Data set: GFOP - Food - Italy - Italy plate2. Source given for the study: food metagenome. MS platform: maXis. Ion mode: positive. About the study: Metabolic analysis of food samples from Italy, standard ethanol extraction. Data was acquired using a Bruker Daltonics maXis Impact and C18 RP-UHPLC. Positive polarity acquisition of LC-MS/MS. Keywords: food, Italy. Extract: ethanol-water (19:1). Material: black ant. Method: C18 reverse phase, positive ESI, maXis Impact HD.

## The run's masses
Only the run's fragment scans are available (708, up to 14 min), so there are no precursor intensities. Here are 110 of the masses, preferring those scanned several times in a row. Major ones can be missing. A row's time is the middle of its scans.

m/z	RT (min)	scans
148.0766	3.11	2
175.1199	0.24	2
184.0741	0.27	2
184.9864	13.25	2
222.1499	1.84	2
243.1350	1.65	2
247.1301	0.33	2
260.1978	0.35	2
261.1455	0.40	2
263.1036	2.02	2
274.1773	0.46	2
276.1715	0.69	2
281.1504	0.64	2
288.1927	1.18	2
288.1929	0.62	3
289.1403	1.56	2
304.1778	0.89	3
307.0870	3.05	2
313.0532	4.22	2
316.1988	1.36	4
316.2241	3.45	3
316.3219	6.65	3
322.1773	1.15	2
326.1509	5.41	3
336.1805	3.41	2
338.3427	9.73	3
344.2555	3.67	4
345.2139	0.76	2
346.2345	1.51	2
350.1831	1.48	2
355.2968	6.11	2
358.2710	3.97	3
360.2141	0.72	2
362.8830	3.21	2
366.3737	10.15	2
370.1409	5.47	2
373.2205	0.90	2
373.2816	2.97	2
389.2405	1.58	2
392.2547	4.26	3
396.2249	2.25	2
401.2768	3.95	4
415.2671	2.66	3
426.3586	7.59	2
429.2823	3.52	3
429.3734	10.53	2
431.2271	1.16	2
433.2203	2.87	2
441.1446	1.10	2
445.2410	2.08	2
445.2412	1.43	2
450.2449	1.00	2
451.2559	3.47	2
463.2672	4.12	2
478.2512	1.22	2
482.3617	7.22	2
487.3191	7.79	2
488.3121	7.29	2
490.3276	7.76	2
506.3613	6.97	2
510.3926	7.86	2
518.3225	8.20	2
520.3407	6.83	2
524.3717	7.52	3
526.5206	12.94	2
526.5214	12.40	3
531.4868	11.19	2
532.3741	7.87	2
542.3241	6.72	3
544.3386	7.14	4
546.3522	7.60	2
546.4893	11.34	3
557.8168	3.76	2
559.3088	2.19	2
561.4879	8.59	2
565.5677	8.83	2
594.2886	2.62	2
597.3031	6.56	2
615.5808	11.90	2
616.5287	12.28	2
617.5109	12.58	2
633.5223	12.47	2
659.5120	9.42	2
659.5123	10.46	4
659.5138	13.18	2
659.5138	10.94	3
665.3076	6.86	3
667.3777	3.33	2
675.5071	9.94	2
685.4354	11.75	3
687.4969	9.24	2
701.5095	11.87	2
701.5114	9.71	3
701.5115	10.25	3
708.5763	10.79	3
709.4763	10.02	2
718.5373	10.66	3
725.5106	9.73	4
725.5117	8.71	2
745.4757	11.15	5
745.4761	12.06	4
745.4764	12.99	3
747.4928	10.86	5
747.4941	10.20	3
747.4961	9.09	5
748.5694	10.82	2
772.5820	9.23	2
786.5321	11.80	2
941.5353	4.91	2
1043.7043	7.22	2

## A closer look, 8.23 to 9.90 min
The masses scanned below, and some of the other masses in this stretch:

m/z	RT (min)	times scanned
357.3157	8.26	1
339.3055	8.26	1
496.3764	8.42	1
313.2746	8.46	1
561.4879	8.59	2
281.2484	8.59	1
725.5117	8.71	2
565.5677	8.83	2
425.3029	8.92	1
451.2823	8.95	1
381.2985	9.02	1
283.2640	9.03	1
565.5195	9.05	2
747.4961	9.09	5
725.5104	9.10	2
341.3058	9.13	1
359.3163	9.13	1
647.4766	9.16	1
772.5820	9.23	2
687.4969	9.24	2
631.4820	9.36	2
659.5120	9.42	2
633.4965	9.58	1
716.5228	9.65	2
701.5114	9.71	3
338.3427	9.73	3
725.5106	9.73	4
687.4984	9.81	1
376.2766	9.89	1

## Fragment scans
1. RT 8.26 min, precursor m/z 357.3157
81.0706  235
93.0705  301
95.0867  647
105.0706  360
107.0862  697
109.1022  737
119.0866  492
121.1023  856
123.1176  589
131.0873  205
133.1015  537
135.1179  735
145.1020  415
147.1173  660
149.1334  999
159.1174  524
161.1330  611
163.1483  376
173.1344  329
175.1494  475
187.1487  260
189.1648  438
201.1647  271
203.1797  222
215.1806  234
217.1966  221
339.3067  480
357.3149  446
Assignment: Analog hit: a known compound | CC(=CCCC(C)C1CCC(C)C12CC=C(C)C(O)C2)CO | [M+H-H2O]+ | delta +68.0626 | +C5H8. Ion formula C25H41O+. Treat the relationship as a lead only.
Peaks: 81.0706 = C6H9+ | 93.0705 = C7H9+ | 95.0867 = C7H11+ | 105.0706 = C8H9+ | 107.0862 = C8H11+ | 109.1022 = C8H13+ | 119.0866 = C9H11+ | 121.1023 = C9H13+ | 123.1176 = C9H15+ | 131.0873 = C10H11+ | 133.1015 = C10H13+ | 135.1179 = C10H15+ | 145.1020 = C11H13+ | 147.1173 = C11H15+ | 149.1334 = C11H17+ | 159.1174 = C12H15+ | 161.1330 = C12H17+ | 173.1344 = C13H17+ | 175.1494 = C13H19+ | 187.1487 = C14H19+ | 189.1648 = C14H21+ | 201.1647 = C15H21+ | 215.1806 = C16H23+ | 217.1966 = C16H25+ | 339.3067 = C25H39+ (loss of H2O) | 357.3149 = C25H41O+ (precursor)

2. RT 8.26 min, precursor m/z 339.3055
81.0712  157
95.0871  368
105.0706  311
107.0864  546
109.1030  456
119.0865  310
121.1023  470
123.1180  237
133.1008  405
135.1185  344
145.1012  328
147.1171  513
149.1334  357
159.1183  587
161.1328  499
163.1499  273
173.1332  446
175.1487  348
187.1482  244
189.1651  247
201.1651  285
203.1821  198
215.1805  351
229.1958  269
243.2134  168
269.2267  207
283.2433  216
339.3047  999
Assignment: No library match. Tentative formulas, best first: C25H39+ 0.58. Assuming C25H39+: assigned ions: 283.2433 C21H31+, 243.2134 C18H27+, 229.1958 C17H25+, 215.1805 C16H23+, 201.1651 C15H21+, 189.1651 C14H21+, 175.1487 C13H19+, 173.1332 C13H17+, 163.1499 C12H19+, 161.1328 C12H17+, 159.1183 C12H15+, 149.1334 C11H17+, 147.1171 C11H15+, 145.1012 C11H13+, 135.1185 C10H15+, 123.1180 C9H15+, 121.1023 C9H13+, 119.0865 C9H11+, 107.0864 C8H11+, 105.0706 C8H9+, 95.0871 C7H11+, 81.0712 C6H9+. Mass differences fit C4H8 to 283.2433.

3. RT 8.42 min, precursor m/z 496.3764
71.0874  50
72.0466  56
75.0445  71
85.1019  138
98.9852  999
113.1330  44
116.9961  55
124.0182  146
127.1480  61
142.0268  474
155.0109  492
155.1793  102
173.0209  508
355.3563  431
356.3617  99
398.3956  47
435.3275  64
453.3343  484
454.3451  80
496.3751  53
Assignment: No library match. No confident formula. Low-mass fragments fit 85.1019 C6H13+, 75.0445 C3H7O2+.

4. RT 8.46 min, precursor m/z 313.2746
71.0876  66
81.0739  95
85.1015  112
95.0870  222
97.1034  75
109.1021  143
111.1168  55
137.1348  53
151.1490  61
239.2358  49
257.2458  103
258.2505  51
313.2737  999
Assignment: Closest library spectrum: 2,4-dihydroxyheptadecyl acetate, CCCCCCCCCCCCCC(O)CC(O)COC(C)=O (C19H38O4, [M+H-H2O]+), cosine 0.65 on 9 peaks; too weak to name it. Tentative formulas, best first: C19H37O3+ 0.65. Assuming C19H37O3+: assigned ions: 151.1490 C11H19+, 111.1168 C8H15+, 109.1021 C8H13+, 95.0870 C7H11+, 85.1015 C6H13+.

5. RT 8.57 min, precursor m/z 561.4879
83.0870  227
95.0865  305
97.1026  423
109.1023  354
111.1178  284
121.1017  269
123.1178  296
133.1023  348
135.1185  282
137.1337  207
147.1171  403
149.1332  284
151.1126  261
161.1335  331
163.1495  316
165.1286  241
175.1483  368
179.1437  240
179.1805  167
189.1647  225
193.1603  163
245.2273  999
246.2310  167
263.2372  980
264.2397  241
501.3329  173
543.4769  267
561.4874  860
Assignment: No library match. Tentative formulas, best first: C34H66NaO4+ 0.09. Low-mass fragments fit 165.1286 C11H17O+, 163.1495 C12H19+, 161.1335 C12H17+, 149.1332 C11H17+, 147.1171 C11H15+, 137.1337 C10H17+, 135.1185 C10H15+, 133.1023 C10H13+, 123.1178 C9H15+, 121.1017 C9H13+, 111.1178 C8H15+, 109.1023 C8H13+, 97.1026 C7H13+, 95.0865 C7H11+.

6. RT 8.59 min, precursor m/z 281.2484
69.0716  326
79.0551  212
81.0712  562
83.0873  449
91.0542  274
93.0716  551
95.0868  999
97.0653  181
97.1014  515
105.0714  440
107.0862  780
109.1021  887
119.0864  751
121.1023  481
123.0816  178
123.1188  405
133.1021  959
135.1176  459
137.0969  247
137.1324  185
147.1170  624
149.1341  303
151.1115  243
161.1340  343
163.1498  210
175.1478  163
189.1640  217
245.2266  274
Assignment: The ion is C18H33O2+. Likely class: Fatty Acyls.
Peaks: 79.0551 = C6H7+ | 81.0712 = C6H9+ | 91.0542 = C7H7+ | 95.0868 = C7H11+ | 97.0653 = C6H9O+ | 97.1014 = C7H13+ | 105.0714 = C8H9+ | 107.0862 = C8H11+ | 109.1021 = C8H13+ | 119.0864 = C9H11+ | 121.1023 = C9H13+ | 123.0816 = C8H11O+ | 133.1021 = C10H13+ | 135.1176 = C10H15+ | 137.0969 = C9H13O+ | 147.1170 = C11H15+ | 149.1341 = C11H17+ | 163.1498 = C12H19+

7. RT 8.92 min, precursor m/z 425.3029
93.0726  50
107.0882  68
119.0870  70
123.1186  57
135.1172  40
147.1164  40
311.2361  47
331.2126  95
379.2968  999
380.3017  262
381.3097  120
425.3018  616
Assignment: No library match. Tentative formulas, best first: C23H41N2O5+ 0.41. Low-mass fragments fit 119.0870 C9H11+.

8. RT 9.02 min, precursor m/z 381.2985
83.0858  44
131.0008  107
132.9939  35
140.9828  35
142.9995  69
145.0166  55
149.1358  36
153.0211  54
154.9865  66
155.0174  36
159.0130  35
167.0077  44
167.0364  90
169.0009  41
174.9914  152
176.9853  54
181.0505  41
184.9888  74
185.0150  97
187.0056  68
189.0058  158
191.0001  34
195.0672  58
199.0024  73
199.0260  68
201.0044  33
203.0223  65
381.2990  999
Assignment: Best ion formula, uncertain: C21H42NaO4+. This ion alone may not settle the call.

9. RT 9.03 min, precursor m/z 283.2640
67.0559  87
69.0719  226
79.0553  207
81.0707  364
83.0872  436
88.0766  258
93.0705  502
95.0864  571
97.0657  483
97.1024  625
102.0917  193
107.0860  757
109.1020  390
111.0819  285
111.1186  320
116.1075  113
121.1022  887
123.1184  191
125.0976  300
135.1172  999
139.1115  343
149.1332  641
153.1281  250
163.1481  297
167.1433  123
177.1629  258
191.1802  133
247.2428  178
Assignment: The ion is C18H35O2+. Likely class: Fatty Acyls.
Peaks: 79.0553 = C6H7+ | 81.0707 = C6H9+ | 93.0705 = C7H9+ | 95.0864 = C7H11+ | 97.0657 = C6H9O+ | 97.1024 = C7H13+ | 107.0860 = C8H11+ | 109.1020 = C8H13+ | 111.0819 = C7H11O+ | 111.1186 = C8H15+ | 121.1022 = C9H13+ | 123.1184 = C9H15+ | 125.0976 = C8H13O+ | 135.1172 = C10H15+ | 149.1332 = C11H17+ | 153.1281 = C10H17O+ | 167.1433 = C11H19O+ | 247.2428 = C18H31+ (loss of 2 H2O)

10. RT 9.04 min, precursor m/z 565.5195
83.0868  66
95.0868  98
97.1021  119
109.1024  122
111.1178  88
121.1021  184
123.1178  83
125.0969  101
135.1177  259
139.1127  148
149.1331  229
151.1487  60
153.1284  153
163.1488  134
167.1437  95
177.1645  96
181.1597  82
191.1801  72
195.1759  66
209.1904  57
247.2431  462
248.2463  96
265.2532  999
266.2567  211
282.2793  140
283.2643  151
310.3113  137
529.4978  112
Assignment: The ion is C36H69O4+.
Peaks: 83.0868 = C6H11+ | 95.0868 = C7H11+ | 97.1021 = C7H13+ | 109.1024 = C8H13+ | 111.1178 = C8H15+ | 121.1021 = C9H13+ | 123.1178 = C9H15+ | 125.0969 = C8H13O+ | 135.1177 = C10H15+ | 139.1127 = C9H15O+ | 149.1331 = C11H17+ | 151.1487 = C11H19+ | 153.1284 = C10H17O+ | 163.1488 = C12H19+ | 167.1437 = C11H19O+ | 177.1645 = C13H21+ | 181.1597 = C12H21O+ | 191.1801 = C14H23+ | 195.1759 = C13H23O+ | 247.2431 = C18H31+ | 265.2532 = C18H33O+ | 283.2643 = C18H35O2+

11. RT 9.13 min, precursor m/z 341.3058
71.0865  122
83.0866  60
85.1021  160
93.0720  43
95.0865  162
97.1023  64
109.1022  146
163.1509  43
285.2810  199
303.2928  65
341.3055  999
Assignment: The ion is C21H41O3+. Likely class: Glycerolipids.
Peaks: 71.0865 = C5H11+ | 83.0866 = C6H11+ | 85.1021 = C6H13+ | 95.0865 = C7H11+ | 97.1023 = C7H13+ | 109.1022 = C8H13+ | 285.2810 = C18H37O2+ (loss of C3H4O) | 303.2928 = C18H39O3+ (loss of C3H2) | 341.3055 = C21H41O3+ (precursor)

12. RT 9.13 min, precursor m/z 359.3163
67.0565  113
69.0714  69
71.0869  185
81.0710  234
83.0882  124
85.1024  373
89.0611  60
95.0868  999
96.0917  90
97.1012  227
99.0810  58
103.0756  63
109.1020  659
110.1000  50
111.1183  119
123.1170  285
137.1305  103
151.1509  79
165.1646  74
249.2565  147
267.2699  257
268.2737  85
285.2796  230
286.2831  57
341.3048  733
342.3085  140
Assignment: MG 18:0, C21H42O4, [M+H]+ (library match). (monoacylglycerol).
Peaks: 71.0869 = C5H11+ | 81.0710 = C6H9+ | 85.1024 = C6H13+ | 95.0868 = C7H11+ | 97.1012 = C7H13+ | 99.0810 = C6H11O+ | 103.0756 = C5H11O2+ | 109.1020 = C8H13+ | 111.1183 = C8H15+ | 123.1170 = C9H15+ | 165.1646 = C12H21+ | 267.2699 = C18H35O+ (loss of C3H8O3) | 285.2796 = C18H37O2+ (loss of C3H6O2)

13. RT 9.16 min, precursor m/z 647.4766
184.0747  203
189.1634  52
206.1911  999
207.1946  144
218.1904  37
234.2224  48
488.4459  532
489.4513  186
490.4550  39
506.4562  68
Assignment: Best ion formula, uncertain: C34H68N2O7P+. Likely class: Organic phosphoric acids and derivatives.
Peaks: 184.0747 = C5H15NO4P+ | 206.1911 = C14H24N+ | 234.2224 = C16H28N+

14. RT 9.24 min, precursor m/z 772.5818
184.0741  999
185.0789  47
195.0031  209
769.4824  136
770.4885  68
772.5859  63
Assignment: Best ion formula, uncertain: C43H83NO8P+.
Peaks: 184.0741 = C5H15NO4P+

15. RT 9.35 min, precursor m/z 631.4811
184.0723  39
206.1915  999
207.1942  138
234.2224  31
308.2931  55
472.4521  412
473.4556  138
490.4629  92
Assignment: Likely the lipid PE-Cer 32:2;O2 (C34H67N2O6P, [M+H]+).
Peaks: 206.1915 = C14H24N+ | 490.4629 = C32H60NO2+

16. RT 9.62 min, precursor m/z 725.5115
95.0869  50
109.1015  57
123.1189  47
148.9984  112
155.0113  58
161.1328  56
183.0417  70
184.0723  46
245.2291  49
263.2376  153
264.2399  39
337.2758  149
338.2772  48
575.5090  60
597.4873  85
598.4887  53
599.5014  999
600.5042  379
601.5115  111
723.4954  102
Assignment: Ion C41H74O8P+, likely [M+H]+ of C41H73O8P; structure open.
Peaks: 95.0869 = C7H11+ | 109.1015 = C8H13+ | 155.0113 = C3H8O5P+ | 161.1328 = C12H17+ | 245.2291 = C18H29+ | 263.2376 = C18H31O+ | 337.2758 = C21H37O3+ | 575.5090 = C37H67O4+

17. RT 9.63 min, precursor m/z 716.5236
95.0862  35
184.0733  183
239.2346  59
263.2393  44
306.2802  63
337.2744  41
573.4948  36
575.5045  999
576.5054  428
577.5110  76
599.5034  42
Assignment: The ion is C39H75NO8P+. This scan alone may not settle the call.

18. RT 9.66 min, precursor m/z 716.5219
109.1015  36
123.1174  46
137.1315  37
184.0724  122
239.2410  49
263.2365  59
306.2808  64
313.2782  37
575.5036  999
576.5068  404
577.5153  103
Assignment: The ion is C39H75NO8P+. This scan alone may not settle the call.

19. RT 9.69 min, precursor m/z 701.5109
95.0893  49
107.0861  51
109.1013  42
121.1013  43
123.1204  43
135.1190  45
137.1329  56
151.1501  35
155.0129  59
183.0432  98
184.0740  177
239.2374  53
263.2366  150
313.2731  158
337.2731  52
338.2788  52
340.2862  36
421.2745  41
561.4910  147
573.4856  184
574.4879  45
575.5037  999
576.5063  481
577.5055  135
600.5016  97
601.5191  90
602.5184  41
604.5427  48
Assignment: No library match. No confident formula. Low-mass fragments fit 137.1329 C10H17+, 107.0861 C8H11+.

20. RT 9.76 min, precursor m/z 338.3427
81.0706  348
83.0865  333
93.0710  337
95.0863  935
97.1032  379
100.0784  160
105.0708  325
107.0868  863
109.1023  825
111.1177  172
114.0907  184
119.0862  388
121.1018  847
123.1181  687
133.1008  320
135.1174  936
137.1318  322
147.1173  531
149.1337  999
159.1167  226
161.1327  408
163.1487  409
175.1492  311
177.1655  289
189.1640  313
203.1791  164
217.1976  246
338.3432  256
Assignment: Ion C22H44NO+, likely [M+H]+ of C22H43NO; structure open.
Peaks: 81.0706 = C6H9+ | 83.0865 = C6H11+ | 93.0710 = C7H9+ | 95.0863 = C7H11+ | 105.0708 = C8H9+ | 107.0868 = C8H11+ | 109.1023 = C8H13+ | 111.1177 = C8H15+ | 119.0862 = C9H11+ | 121.1018 = C9H13+ | 123.1181 = C9H15+ | 135.1174 = C10H15+ | 147.1173 = C11H15+ | 149.1337 = C11H17+ | 161.1327 = C12H17+ | 163.1487 = C12H19+ | 175.1492 = C13H19+ | 177.1655 = C13H21+ | 338.3432 = C22H44NO+ (precursor)

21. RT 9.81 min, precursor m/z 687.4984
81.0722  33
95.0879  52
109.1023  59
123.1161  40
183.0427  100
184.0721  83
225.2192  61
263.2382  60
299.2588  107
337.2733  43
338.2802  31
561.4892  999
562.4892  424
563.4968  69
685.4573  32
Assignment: Ion C38H72O8P+, likely [M+H]+ of C38H71O8P; structure open. Likely class: Glycerophospholipids.
Peaks: 109.1023 = C8H13+ | 183.0427 = C5H12O5P+ | 263.2382 = C18H31O+ | 299.2588 = C18H35O3+ | 561.4892 = C36H65O4+

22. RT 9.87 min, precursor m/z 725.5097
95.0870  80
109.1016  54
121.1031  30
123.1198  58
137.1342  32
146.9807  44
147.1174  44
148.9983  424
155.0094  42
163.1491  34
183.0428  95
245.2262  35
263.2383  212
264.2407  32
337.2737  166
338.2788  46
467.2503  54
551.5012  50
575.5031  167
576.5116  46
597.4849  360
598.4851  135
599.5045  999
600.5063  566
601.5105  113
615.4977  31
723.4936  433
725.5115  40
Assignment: Best ion formula, uncertain: C41H74O8P+. This scan alone may not settle the call.

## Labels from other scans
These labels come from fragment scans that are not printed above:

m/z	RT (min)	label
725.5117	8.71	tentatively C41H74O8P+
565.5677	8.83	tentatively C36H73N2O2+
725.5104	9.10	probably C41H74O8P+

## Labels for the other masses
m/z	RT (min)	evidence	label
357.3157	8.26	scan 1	C25H41O+
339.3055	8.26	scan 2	unknown
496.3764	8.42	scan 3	unknown
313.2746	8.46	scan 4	unknown
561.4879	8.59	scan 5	unknown
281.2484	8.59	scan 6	C18H33O2+
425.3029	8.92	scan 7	unknown
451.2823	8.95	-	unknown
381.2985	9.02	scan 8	tentatively C21H42NaO4+
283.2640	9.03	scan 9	C18H35O2+
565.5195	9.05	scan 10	C36H69O4+
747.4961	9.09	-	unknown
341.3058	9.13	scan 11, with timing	probably [M+H-H2O]+ of the molecule that gives 359.3163 (putatively MG 18:0)
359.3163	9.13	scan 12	putatively MG 18:0, C21H42O4 [M+H]+
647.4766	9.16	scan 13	tentatively C34H68N2O7P+
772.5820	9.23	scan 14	tentatively C43H83NO8P+
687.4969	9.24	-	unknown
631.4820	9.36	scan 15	likely PE-Cer 32:2;O2, C34H67N2O6P [M+H]+
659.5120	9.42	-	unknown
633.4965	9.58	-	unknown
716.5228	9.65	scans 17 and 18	probably C39H75NO8P+
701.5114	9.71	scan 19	unknown
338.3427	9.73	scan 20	probably C22H43NO [M+H]+
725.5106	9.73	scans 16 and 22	probably C41H73O8P [M+H]+
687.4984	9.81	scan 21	probably C38H71O8P [M+H]+
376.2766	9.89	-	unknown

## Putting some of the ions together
- At 9.13 min, 2 masses probably come from one molecule, putatively MG 18:0 (C21H42O4): 359.3163 [M+H]+ and 341.3058 [M+H-H2O]+.